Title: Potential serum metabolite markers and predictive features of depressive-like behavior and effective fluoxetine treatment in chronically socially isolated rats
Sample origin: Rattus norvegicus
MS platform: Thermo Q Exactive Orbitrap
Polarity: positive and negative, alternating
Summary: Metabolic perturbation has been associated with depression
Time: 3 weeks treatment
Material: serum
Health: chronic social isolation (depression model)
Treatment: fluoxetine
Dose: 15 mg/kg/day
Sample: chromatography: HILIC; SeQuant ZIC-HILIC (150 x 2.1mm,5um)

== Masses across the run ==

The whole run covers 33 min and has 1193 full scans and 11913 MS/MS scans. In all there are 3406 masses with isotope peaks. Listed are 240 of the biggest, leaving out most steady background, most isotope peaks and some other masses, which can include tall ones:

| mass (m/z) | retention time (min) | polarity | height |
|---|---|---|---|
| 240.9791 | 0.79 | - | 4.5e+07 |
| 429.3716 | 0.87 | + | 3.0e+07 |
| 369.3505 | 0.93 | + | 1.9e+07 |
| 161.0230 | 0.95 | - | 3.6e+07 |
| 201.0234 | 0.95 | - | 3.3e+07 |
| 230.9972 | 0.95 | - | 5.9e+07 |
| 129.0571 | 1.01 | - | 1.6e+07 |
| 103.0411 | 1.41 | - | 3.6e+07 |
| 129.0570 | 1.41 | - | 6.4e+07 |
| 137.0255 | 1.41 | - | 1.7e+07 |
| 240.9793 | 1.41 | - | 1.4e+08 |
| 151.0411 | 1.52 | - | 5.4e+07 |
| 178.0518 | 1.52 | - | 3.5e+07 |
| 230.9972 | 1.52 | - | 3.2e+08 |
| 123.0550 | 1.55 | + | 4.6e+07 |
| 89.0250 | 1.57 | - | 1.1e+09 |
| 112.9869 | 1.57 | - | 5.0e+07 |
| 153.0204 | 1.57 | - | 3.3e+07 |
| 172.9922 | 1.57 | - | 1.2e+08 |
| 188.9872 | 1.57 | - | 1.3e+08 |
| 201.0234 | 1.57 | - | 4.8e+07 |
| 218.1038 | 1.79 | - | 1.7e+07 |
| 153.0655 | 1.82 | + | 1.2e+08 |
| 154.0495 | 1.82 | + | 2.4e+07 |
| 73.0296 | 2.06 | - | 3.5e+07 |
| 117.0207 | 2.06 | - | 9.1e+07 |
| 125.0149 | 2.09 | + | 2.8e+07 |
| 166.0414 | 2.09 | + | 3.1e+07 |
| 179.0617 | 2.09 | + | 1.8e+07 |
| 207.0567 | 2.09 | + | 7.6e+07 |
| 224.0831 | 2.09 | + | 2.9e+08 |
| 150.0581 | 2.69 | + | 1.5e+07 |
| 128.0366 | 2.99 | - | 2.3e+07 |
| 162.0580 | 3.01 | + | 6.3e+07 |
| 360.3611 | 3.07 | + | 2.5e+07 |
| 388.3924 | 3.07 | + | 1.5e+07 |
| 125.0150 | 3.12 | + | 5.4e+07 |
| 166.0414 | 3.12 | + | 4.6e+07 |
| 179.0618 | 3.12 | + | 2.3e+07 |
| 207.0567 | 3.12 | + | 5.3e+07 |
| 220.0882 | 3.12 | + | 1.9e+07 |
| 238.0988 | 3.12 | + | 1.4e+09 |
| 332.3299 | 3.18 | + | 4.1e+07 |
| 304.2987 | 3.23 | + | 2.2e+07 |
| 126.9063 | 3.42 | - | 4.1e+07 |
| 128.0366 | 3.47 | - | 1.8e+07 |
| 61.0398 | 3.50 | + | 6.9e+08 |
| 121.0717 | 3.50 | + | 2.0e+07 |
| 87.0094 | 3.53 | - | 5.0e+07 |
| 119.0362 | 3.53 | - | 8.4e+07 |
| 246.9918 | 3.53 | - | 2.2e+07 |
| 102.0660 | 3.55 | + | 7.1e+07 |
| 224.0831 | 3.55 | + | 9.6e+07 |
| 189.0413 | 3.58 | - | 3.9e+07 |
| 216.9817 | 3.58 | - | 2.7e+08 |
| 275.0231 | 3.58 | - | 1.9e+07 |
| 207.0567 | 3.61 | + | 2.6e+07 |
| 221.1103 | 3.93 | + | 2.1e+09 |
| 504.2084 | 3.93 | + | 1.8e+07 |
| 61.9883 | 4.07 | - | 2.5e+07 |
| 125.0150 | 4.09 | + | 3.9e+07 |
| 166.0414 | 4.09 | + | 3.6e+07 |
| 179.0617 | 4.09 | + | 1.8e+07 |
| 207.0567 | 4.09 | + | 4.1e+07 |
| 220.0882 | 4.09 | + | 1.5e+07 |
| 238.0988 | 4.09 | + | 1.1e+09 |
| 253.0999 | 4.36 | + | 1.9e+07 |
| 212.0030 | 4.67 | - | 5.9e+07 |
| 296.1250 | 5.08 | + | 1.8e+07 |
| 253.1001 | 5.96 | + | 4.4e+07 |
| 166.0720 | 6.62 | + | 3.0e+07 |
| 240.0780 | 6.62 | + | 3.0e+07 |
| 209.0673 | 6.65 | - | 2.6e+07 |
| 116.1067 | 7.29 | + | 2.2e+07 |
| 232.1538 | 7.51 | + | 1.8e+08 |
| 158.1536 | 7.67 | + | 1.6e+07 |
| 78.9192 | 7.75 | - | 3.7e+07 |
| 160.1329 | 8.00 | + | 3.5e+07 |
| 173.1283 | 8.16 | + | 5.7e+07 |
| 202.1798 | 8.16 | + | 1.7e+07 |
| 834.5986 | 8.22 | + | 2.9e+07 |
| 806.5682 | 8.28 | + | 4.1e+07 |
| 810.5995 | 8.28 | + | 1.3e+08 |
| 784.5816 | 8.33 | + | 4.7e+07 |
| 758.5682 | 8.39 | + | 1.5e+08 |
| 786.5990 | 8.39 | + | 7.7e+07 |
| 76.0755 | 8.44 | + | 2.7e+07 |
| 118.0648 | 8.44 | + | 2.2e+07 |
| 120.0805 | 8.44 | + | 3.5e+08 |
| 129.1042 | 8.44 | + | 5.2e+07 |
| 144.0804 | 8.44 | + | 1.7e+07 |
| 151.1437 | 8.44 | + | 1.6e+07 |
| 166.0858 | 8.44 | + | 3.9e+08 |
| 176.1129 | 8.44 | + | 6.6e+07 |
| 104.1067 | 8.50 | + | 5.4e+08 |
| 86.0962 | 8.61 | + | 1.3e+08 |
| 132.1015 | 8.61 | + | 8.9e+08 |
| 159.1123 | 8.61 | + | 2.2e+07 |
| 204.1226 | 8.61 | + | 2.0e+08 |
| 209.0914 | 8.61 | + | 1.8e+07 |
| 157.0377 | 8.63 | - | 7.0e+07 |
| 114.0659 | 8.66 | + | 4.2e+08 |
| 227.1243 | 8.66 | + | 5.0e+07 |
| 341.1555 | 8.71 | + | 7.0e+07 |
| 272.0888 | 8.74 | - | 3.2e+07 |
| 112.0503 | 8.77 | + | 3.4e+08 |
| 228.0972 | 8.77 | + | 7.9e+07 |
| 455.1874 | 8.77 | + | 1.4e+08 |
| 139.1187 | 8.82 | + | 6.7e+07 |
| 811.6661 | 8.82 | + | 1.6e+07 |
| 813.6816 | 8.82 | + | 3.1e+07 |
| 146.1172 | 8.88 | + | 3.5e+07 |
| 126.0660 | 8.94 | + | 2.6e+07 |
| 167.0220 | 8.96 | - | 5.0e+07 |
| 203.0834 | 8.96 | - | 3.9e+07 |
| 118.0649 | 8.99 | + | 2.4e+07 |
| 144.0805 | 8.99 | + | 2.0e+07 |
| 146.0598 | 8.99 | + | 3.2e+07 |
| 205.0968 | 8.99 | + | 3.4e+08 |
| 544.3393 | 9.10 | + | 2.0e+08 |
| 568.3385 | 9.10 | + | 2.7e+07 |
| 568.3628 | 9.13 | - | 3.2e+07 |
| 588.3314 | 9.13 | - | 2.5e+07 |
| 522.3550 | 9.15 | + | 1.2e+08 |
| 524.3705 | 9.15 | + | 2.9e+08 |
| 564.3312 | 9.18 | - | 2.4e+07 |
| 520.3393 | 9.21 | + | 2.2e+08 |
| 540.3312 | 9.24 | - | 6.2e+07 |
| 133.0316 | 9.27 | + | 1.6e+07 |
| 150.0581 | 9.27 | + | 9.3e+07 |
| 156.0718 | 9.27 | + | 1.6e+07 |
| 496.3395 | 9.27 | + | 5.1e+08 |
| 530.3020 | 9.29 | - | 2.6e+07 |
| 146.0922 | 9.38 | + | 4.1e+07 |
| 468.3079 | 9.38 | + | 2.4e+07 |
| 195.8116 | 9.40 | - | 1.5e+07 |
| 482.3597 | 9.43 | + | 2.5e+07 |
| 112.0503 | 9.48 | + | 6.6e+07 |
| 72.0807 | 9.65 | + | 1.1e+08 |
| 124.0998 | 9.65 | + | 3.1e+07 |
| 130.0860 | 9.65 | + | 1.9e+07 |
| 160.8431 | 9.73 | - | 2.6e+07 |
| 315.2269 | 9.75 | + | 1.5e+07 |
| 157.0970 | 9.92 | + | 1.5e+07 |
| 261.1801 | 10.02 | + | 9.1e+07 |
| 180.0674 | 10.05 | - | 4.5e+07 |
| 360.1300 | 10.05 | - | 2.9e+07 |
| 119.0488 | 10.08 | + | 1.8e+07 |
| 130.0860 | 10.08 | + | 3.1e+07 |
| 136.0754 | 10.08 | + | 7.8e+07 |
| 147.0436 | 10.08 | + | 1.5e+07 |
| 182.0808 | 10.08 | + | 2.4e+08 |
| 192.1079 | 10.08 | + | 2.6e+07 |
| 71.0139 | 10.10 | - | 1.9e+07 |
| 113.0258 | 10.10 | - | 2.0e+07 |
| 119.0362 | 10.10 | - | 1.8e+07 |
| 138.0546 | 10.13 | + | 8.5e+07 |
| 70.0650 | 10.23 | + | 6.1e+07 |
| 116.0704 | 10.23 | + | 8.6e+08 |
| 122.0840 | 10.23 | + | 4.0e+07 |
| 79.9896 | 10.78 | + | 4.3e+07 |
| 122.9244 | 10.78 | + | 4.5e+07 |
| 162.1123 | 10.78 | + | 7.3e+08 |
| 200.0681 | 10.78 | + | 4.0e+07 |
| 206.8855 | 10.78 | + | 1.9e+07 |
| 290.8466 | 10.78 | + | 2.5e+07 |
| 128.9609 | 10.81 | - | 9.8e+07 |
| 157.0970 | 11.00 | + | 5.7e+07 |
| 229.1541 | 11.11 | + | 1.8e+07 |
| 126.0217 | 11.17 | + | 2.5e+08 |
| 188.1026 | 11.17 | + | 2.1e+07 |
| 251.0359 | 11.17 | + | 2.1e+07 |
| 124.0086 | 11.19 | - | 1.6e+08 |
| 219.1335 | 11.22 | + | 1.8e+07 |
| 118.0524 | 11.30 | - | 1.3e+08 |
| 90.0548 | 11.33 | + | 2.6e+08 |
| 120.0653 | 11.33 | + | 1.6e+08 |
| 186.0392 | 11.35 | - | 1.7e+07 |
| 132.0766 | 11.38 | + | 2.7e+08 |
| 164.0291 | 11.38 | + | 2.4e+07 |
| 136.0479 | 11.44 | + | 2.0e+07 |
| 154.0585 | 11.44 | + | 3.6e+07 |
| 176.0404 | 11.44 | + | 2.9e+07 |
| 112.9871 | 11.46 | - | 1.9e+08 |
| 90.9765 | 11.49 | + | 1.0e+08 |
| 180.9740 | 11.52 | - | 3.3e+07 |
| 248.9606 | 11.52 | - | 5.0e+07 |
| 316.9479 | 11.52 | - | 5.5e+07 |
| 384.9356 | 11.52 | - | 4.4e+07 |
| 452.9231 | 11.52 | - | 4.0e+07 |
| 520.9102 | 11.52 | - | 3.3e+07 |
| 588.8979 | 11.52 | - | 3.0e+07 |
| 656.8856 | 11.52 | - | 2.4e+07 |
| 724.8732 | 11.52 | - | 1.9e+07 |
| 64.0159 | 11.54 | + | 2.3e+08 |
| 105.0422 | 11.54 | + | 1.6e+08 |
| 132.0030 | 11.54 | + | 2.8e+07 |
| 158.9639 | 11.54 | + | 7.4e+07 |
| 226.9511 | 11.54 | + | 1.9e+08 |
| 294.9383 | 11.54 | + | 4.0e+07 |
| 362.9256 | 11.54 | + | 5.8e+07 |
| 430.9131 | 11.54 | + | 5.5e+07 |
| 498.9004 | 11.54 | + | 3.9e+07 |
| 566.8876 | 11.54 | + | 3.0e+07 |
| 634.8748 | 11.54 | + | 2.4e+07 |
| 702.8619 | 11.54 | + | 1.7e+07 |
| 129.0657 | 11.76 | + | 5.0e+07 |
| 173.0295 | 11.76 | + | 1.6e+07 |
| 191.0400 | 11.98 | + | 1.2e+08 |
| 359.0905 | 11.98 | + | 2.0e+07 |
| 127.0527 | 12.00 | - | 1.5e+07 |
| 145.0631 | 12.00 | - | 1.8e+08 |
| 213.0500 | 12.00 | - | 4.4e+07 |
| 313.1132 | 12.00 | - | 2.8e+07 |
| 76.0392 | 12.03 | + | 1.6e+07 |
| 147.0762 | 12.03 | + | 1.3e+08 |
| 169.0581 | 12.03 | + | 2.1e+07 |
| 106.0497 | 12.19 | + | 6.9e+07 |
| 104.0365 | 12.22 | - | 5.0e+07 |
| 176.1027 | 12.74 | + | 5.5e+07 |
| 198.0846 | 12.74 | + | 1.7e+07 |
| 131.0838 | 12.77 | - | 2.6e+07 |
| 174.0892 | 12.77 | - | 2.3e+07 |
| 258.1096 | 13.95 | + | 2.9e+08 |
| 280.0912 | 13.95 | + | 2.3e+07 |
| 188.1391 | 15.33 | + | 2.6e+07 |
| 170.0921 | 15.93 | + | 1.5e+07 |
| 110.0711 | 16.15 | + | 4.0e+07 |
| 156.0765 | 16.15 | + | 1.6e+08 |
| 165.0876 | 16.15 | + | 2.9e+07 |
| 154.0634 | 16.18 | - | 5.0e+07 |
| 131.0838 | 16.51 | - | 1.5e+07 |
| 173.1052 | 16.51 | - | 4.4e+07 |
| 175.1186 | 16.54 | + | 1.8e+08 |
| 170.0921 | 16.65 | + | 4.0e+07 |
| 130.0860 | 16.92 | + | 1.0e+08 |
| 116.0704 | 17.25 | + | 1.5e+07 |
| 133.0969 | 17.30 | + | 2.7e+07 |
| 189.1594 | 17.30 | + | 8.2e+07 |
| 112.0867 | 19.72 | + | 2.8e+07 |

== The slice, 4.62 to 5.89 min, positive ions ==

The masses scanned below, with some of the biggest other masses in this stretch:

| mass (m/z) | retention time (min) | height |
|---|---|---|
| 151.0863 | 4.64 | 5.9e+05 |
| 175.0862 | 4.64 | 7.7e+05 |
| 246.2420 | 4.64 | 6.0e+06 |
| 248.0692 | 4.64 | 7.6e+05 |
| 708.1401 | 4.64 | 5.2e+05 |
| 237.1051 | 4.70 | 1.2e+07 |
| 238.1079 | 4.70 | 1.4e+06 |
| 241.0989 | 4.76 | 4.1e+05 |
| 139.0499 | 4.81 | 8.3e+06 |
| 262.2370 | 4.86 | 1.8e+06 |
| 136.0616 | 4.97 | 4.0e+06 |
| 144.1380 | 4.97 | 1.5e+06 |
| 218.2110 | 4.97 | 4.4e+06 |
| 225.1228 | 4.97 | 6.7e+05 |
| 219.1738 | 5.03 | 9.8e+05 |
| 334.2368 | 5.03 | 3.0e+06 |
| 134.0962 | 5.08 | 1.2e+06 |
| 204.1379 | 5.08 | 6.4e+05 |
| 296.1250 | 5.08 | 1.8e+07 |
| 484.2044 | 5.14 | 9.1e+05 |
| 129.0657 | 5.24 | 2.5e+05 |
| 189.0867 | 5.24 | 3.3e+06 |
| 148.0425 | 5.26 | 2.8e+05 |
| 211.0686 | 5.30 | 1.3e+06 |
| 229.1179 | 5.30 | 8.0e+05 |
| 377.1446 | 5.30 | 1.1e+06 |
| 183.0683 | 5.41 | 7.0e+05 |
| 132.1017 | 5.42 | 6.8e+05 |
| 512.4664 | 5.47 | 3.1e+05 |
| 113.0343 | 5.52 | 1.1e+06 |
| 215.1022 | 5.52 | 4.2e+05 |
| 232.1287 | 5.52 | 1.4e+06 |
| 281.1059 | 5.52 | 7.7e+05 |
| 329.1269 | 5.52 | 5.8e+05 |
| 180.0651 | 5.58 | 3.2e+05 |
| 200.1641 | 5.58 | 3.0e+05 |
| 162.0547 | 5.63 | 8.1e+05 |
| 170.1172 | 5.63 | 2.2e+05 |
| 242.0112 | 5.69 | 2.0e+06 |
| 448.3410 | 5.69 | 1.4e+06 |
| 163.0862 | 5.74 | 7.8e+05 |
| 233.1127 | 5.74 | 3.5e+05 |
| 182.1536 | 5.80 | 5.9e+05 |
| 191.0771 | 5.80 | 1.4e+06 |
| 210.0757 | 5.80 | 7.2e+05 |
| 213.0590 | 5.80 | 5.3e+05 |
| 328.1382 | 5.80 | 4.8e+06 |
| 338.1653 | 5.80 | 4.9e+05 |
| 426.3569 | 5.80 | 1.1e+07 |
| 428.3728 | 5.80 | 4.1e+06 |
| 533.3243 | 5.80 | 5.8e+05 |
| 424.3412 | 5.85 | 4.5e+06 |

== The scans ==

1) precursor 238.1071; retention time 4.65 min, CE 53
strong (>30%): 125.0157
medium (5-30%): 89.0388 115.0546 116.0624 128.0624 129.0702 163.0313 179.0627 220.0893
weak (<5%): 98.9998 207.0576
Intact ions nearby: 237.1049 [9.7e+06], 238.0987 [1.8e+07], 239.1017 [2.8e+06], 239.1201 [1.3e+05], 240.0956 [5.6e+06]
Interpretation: No confident match or formula. The spectrum may be mixed.

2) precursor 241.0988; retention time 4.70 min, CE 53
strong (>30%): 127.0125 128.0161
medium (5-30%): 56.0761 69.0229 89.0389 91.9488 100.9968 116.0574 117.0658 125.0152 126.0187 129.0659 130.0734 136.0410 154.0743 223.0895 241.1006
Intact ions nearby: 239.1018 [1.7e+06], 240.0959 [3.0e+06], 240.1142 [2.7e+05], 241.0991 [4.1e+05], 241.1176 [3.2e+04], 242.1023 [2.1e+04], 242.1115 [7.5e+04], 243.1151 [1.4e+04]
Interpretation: Neutral losses: H2O to 223.0895.

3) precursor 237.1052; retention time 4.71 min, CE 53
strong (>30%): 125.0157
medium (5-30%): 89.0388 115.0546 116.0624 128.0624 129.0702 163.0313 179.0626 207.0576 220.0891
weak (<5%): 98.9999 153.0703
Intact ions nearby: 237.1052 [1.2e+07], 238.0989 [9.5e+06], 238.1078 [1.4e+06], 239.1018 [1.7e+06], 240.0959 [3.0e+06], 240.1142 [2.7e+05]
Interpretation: The ion is C12H17N2OS+. A better scan would help confirm this.

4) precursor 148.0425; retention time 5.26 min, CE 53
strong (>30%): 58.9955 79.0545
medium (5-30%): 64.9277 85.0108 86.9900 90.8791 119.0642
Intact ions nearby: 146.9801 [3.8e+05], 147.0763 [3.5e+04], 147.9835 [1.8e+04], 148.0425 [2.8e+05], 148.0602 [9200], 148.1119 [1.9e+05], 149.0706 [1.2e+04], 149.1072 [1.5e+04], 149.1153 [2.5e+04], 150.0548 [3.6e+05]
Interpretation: The ion is C5H10NO2S+. Confidence 0.99. Class: Carboxylic acids and derivatives.
Assigned peaks: 86.9900: C3H3OS+ loss of C2H7NO; 85.0108: C4H5S+ loss of CH5NO2; 58.9955: C2H3S+ loss of C3H7NO2

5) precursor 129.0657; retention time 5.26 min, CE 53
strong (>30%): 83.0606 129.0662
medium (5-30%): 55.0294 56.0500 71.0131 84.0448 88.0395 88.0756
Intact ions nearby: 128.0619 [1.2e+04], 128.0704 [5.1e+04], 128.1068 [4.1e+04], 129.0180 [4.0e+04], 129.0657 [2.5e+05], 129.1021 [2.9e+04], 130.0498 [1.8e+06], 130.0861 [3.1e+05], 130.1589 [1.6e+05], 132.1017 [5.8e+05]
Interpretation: C5H9N2O2+; most likely C5H8N2O2 as [M+H]+. No structure assigned. Confidence 0.91. Class: Carboxylic acids and derivatives.
Chance of each structure for C5H8N2O2 [M+H]+: 1,2,5,6-tetrahydropyrimidine-6-carboxylic acid, O=C(O)C1CC=NCN1, p=8%; 2-methyl-4,5-dihydro-1H-imidazole-5-carboxylic acid, CC1=NCC(C(=O)O)N1, p=6%; none of these, p=86%
Assigned peaks: 129.0662: C5H9N2O2+ (precursor); 88.0395: C3H6NO2+ loss of C2H3N; 84.0448: C4H6NO+ loss of CH3NO; 83.0606: C4H7N2+ loss of CH2O2; 71.0131: C3H3O2+ loss of C2H6N2; 56.0500: C3H6N+ loss of C2H3NO2; 55.0294: C2H3N2+ loss of C3H6O2

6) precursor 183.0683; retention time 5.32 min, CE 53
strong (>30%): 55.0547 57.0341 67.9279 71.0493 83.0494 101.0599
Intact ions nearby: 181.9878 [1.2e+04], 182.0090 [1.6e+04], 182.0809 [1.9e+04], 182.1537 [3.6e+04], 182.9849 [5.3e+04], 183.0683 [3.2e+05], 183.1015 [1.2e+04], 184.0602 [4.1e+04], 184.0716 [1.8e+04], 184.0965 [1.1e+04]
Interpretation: Tentative composition C6H15O4S+. Confidence 0.74.
Assigned peaks: 101.0599: C5H9O2+; 83.0494: C5H7O+; 71.0493: C4H7O+; 57.0341: C3H5O+; 55.0547: C4H7+

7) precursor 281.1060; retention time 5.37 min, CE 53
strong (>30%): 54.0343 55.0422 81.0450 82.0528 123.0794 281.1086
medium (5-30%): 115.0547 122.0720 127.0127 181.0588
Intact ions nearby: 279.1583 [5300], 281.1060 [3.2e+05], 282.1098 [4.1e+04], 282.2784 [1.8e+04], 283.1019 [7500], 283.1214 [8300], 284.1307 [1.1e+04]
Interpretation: Tentative composition C12H17N4O2S+. Confidence 0.73.
Assigned peaks: 281.1086: C12H17N4O2S+ (precursor); 123.0794: C6H9N3+•; 122.0720: C6H8N3+; 115.0547: C9H7+; 81.0450: C4H5N2+; 54.0343: C3H4N+

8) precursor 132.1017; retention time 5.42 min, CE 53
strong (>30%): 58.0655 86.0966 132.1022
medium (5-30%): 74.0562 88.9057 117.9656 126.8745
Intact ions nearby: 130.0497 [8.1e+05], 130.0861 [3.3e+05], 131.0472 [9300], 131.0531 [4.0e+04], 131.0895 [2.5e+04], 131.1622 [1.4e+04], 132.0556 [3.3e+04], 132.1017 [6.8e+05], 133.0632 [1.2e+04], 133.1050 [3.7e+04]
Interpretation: The ion is C6H14NO2+. Confidence 0.99.
Chance of each structure for C6H13NO2 [M+H]+: [methyl(propan-2-yl)amino]methyl formate, CC(C)N(C)COC=O, p=10%; Isoleucine, CCC(C)C(N)C(=O)O, p=5%; N,N-Diethylglycine, CCN(CC)CC(=O)O, p=4%; none of these, p=81%
Assigned peaks: 132.1022: C6H14NO2+ (precursor); 86.0966: C5H12N+ loss of CH2O2; 58.0655: C3H8N+ loss of C3H6O2

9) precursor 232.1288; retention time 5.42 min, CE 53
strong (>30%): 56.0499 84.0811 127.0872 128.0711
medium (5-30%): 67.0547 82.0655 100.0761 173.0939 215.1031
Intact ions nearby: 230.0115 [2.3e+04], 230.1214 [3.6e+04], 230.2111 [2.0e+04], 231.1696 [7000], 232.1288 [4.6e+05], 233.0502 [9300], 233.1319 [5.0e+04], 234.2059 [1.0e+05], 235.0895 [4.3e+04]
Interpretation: C9H18N3O4+; most likely C9H17N3O4 as [M+H]+. No structure assigned. Confidence 0.88. Class: Carboxylic acids and derivatives.
Chance of each structure for C9H17N3O4 [M+H]+: N-acetylhomocitrulline, CC(=O)NC(CCCCNC(N)=O)C(=O)O, p=48%; none of these, p=52%
Assigned peaks: 215.1031: C9H15N2O4+ loss of NH3; 128.0711: C6H10NO2+; 127.0872: C6H11N2O+; 100.0761: C5H10NO+; 84.0811: C5H10N+; 82.0655: C5H8N+; 67.0547: C5H7+; 56.0499: C3H6N+

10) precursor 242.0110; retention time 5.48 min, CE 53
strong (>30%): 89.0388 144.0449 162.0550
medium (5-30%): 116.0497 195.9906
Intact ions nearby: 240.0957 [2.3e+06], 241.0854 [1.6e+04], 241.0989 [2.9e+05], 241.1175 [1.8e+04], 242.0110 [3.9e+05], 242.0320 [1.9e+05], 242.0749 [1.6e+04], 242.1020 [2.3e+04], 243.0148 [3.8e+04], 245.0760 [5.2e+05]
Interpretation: C9H8NO5S+; most likely C9H7NO5S as [M+H]+. No structure assigned. Confidence 0.99.
Chance of each structure for C9H7NO5S [M+H]+: 2,8-Quinolinediol 2-sulfate, O=S(=O)(O)Oc1ccc2cccc(O)c2n1, p=7%; O=S(=O)(O)Oc1cc(O)c2ccccc2n1 (in silico), p=4%; none of these, p=89%
Assigned peaks: 162.0550: C9H8NO2+ loss of SO3; 144.0449: C9H6NO+ loss of H2O4S; 116.0497: C8H6N+; 89.0388: C7H5+

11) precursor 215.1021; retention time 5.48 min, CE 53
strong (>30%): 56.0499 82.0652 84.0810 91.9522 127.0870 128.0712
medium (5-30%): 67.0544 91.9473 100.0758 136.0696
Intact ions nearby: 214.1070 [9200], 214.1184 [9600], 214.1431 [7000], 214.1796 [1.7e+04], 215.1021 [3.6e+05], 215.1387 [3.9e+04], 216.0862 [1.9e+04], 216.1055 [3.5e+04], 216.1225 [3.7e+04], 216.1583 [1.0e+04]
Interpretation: Appears at about the same time as scan 9, and the two masses fit one molecule, C9H17N3O4, as [M+H]+ there and [M+H-NH3]+ here. That would make the ion C9H15N2O4+.
Assigned peaks: 128.0712: C6H10NO2+ loss of C3H5NO2; 127.0870: C6H11N2O+ loss of C3H4O3; 100.0758: C5H10NO+; 84.0810: C5H10N+; 82.0652: C5H8N+; 67.0544: C5H7+; 56.0499: C3H6N+

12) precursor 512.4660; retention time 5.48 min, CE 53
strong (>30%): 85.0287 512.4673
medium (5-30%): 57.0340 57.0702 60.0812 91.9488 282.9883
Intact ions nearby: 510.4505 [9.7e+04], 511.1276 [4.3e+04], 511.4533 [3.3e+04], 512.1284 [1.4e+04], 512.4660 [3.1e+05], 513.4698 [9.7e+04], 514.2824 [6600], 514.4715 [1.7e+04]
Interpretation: The ion is C31H62NO4+. Confidence 1.00. Class: Fatty Acyls.
Assigned peaks: 512.4673: C31H62NO4+ (precursor); 85.0287: C4H5O2+; 60.0812: C3H10N+; 57.0702: C4H9+; 57.0340: C3H5O+

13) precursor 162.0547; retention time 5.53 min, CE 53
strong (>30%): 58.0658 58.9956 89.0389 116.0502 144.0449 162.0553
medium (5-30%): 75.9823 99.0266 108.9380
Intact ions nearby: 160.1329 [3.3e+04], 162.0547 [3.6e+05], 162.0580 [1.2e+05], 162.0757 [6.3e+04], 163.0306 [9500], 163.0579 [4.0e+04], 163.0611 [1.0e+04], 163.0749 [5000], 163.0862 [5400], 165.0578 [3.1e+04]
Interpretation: The ion is C9H8NO2+. Confidence 1.00.
Assigned peaks: 162.0553: C9H8NO2+ (precursor); 144.0449: C9H6NO+ loss of H2O; 116.0502: C8H6N+ loss of CH2O2; 89.0389: C7H5+ loss of C2H3NO2

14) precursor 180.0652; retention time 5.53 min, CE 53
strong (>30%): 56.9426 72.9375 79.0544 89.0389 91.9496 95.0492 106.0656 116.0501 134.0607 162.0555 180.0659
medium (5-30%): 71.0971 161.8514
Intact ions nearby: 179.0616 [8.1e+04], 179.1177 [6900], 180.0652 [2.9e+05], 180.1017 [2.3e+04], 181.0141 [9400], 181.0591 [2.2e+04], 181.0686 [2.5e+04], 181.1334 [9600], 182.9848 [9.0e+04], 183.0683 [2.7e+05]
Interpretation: C9H10NO3+; most likely C9H9NO3 as [M+H]+. No structure assigned. Confidence 0.85.
Assigned peaks: 180.0659: C9H10NO3+ (precursor); 162.0555: C9H8NO2+ loss of H2O; 134.0607: C8H8NO+ loss of CH2O2; 116.0501: C8H6N+ loss of CH2O2 + H2O; 106.0656: C7H8N+ loss of C2H2O3; 95.0492: C6H7O+ loss of C3H3NO2; 89.0389: C7H5+ loss of C2H5NO3; 79.0544: C6H7+

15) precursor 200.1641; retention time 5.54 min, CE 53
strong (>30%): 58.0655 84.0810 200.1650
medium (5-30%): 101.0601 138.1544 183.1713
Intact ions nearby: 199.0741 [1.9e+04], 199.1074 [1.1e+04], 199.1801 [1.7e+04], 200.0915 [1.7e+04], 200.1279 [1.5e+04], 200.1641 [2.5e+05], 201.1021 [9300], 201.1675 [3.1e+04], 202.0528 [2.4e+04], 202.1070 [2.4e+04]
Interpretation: The ion is C11H22NO2+. Confidence 0.93.
Assigned peaks: 200.1650: C11H22NO2+ (precursor); 101.0601: C5H9O2+ loss of C6H13N; 84.0810: C5H10N+; 58.0655: C3H8N+

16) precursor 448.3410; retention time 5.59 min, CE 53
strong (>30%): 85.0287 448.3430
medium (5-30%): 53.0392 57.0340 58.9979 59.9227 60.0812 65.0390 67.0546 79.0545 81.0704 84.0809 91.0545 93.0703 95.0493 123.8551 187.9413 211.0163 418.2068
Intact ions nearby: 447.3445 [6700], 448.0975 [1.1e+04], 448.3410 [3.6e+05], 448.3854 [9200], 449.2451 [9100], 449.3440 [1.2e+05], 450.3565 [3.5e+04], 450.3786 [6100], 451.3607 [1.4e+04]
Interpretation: Level 3: C27H45NO4 | [M+H]+ | CAR 20:4 or isomer.
Assigned peaks: 448.3430: C27H46NO4+ (precursor); 93.0703: C7H9+; 91.0545: C7H7+; 85.0287: C4H5O2+; 84.0809: C5H10N+; 81.0704: C6H9+; 79.0545: C6H7+; 67.0546: C5H7+; 60.0812: C3H10N+; 57.0340: C3H5O+

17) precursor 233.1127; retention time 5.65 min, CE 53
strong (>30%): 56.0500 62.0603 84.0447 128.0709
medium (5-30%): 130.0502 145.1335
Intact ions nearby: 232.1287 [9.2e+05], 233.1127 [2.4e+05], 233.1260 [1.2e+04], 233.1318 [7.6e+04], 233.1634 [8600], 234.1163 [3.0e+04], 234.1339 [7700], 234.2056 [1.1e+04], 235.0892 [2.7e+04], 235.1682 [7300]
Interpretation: C9H17N2O5+; most likely C9H16N2O5 as [M+H]+. No structure assigned. Confidence 0.98. Class: Carboxylic acids and derivatives.
Chance of each structure for C9H16N2O5 [M+H]+: 2-acetamido-5-(2-hydroxyethylamino)-5-oxopentanoic acid, CC(=O)NC(CCC(=O)NCCO)C(=O)O (in silico), p=16%; none of these, p=84%
Assigned peaks: 145.1335: C7H17N2O+ loss of C2O4; 130.0502: C5H8NO3+; 128.0709: C6H10NO2+; 84.0447: C4H6NO+; 62.0603: C2H8NO+; 56.0500: C3H6N+

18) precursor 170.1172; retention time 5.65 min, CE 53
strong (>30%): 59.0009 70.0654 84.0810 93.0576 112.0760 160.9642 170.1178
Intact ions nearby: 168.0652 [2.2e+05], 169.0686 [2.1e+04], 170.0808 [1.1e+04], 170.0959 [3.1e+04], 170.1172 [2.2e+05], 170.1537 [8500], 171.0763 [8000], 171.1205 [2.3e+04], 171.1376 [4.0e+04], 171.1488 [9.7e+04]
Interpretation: The ion is C9H16NO2+. Confidence 0.95.
Assigned peaks: 170.1178: C9H16NO2+ (precursor); 112.0760: C6H10NO+ loss of C3H6O; 93.0576: C6H7N+•; 84.0810: C5H10N+ loss of C4H6O2; 70.0654: C4H8N+

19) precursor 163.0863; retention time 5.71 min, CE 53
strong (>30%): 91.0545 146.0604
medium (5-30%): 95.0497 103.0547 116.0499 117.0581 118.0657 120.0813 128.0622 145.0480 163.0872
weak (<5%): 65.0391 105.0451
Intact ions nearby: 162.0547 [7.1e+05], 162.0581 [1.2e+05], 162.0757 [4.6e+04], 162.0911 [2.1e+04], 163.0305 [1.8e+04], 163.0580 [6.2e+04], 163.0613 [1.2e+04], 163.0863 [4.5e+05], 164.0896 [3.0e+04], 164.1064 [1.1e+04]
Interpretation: The ion is C9H11N2O+. Confidence 1.00.
Assigned peaks: 163.0872: C9H11N2O+ (precursor); 146.0604: C9H8NO+ loss of NH3; 120.0813: C8H10N+ loss of HNCO; 118.0657: C8H8N+ loss of CH3NO; 117.0581: C8H7N+•; 116.0499: C8H6N+ loss of CH5NO; 105.0451: C6H5N2+ loss of C3H6O; 103.0547: C8H7+ loss of CH4N2O; 95.0497: C6H7O+ loss of C3H4N2; 91.0545: C7H7+ loss of C2H4N2O; 65.0391: C5H5+ loss of C4H6N2O

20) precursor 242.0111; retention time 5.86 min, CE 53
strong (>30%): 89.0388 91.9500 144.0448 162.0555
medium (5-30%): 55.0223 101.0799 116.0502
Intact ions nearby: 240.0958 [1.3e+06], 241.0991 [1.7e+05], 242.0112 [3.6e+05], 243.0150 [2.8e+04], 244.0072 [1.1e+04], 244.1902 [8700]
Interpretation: C9H8NO5S+; most likely C9H7NO5S as [M+H]+. No structure assigned. Confidence 0.99.
Chance of each structure for C9H7NO5S [M+H]+: 2,8-Quinolinediol 2-sulfate, O=S(=O)(O)Oc1ccc2cccc(O)c2n1, p=7%; O=S(=O)(O)Oc1cc(O)c2ccccc2n1 (in silico), p=4%; none of these, p=89%
Assigned peaks: 162.0555: C9H8NO2+ loss of SO3; 144.0448: C9H6NO+ loss of H2O4S; 116.0502: C8H6N+; 89.0388: C7H5+

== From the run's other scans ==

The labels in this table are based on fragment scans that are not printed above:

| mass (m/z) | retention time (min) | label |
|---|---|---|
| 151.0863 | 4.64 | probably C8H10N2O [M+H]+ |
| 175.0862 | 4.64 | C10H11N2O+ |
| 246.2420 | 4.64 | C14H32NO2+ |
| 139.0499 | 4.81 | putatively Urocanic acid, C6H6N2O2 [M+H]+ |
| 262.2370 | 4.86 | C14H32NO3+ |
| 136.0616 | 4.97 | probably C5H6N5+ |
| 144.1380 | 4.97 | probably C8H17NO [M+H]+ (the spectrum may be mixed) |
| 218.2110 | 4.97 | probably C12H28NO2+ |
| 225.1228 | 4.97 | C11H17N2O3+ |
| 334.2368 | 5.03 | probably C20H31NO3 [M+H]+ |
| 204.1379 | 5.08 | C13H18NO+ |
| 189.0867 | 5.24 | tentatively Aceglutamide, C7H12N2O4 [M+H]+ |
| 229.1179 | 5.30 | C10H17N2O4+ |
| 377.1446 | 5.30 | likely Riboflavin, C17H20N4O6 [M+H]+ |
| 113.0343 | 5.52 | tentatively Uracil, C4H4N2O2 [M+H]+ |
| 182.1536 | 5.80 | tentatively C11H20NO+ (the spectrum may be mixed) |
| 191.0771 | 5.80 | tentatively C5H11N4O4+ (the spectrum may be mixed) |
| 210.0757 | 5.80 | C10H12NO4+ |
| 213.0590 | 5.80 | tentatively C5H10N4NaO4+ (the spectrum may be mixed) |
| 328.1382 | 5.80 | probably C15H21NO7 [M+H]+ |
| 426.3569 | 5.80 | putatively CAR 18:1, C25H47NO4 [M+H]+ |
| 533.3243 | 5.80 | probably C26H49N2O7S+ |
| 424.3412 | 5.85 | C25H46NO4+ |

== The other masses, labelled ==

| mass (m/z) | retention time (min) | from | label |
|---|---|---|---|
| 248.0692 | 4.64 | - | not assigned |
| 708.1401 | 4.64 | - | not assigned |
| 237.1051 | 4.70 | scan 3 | probably C12H17N2OS+ |
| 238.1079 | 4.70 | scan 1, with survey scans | probably an isotope peak of 237.1051 |
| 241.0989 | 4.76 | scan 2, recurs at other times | not assigned (perhaps background, or a peak's tail) |
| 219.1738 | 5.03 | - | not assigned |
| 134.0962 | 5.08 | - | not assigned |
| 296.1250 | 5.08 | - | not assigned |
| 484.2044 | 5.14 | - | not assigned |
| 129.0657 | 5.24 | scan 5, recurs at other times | probably C5H8N2O2 [M+H]+ (perhaps background, or a peak's tail) |
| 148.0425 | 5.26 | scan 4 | C5H10NO2S+ |
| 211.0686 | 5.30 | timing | probably [M+Na]+ of the molecule that gives 189.0867 (tentatively Aceglutamide) |
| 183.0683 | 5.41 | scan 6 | tentatively C6H15O4S+ |
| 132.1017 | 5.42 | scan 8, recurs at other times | C6H14NO2+ (perhaps background, or a peak's tail) |
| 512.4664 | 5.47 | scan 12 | C31H62NO4+ |
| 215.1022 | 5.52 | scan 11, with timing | probably [M+H-NH3]+ of the molecule that gives 232.1287 (C9H17N3O4) |
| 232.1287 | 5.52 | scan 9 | probably C9H17N3O4 [M+H]+ |
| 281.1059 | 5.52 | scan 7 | tentatively C12H17N4O2S+ |
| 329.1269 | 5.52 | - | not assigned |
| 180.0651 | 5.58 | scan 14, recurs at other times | probably C9H9NO3 [M+H]+ (perhaps background, or a peak's tail) |
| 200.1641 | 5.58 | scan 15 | C11H22NO2+ |
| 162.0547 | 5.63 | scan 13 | C9H8NO2+ |
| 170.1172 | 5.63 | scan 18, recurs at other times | C9H16NO2+ (perhaps background, or a peak's tail) |
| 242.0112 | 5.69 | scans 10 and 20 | probably C9H7NO5S [M+H]+ |
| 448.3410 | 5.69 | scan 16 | tentatively CAR 20:4 or an isomer, C27H45NO4 [M+H]+ |
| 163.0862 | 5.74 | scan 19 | C9H11N2O+ |
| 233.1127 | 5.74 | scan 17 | probably C9H16N2O5 [M+H]+ |
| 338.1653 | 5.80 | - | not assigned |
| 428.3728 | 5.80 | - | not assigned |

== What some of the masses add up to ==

- At 5.24 min, 2 masses probably come from one molecule, tentatively Aceglutamide (C7H12N2O4): 189.0867 [M+H]+ and 211.0686 [M+Na]+.
- At 5.52 min, 2 masses probably come from one molecule, C9H17N3O4: 232.1287 [M+H]+ and 215.1022 [M+H-NH3]+.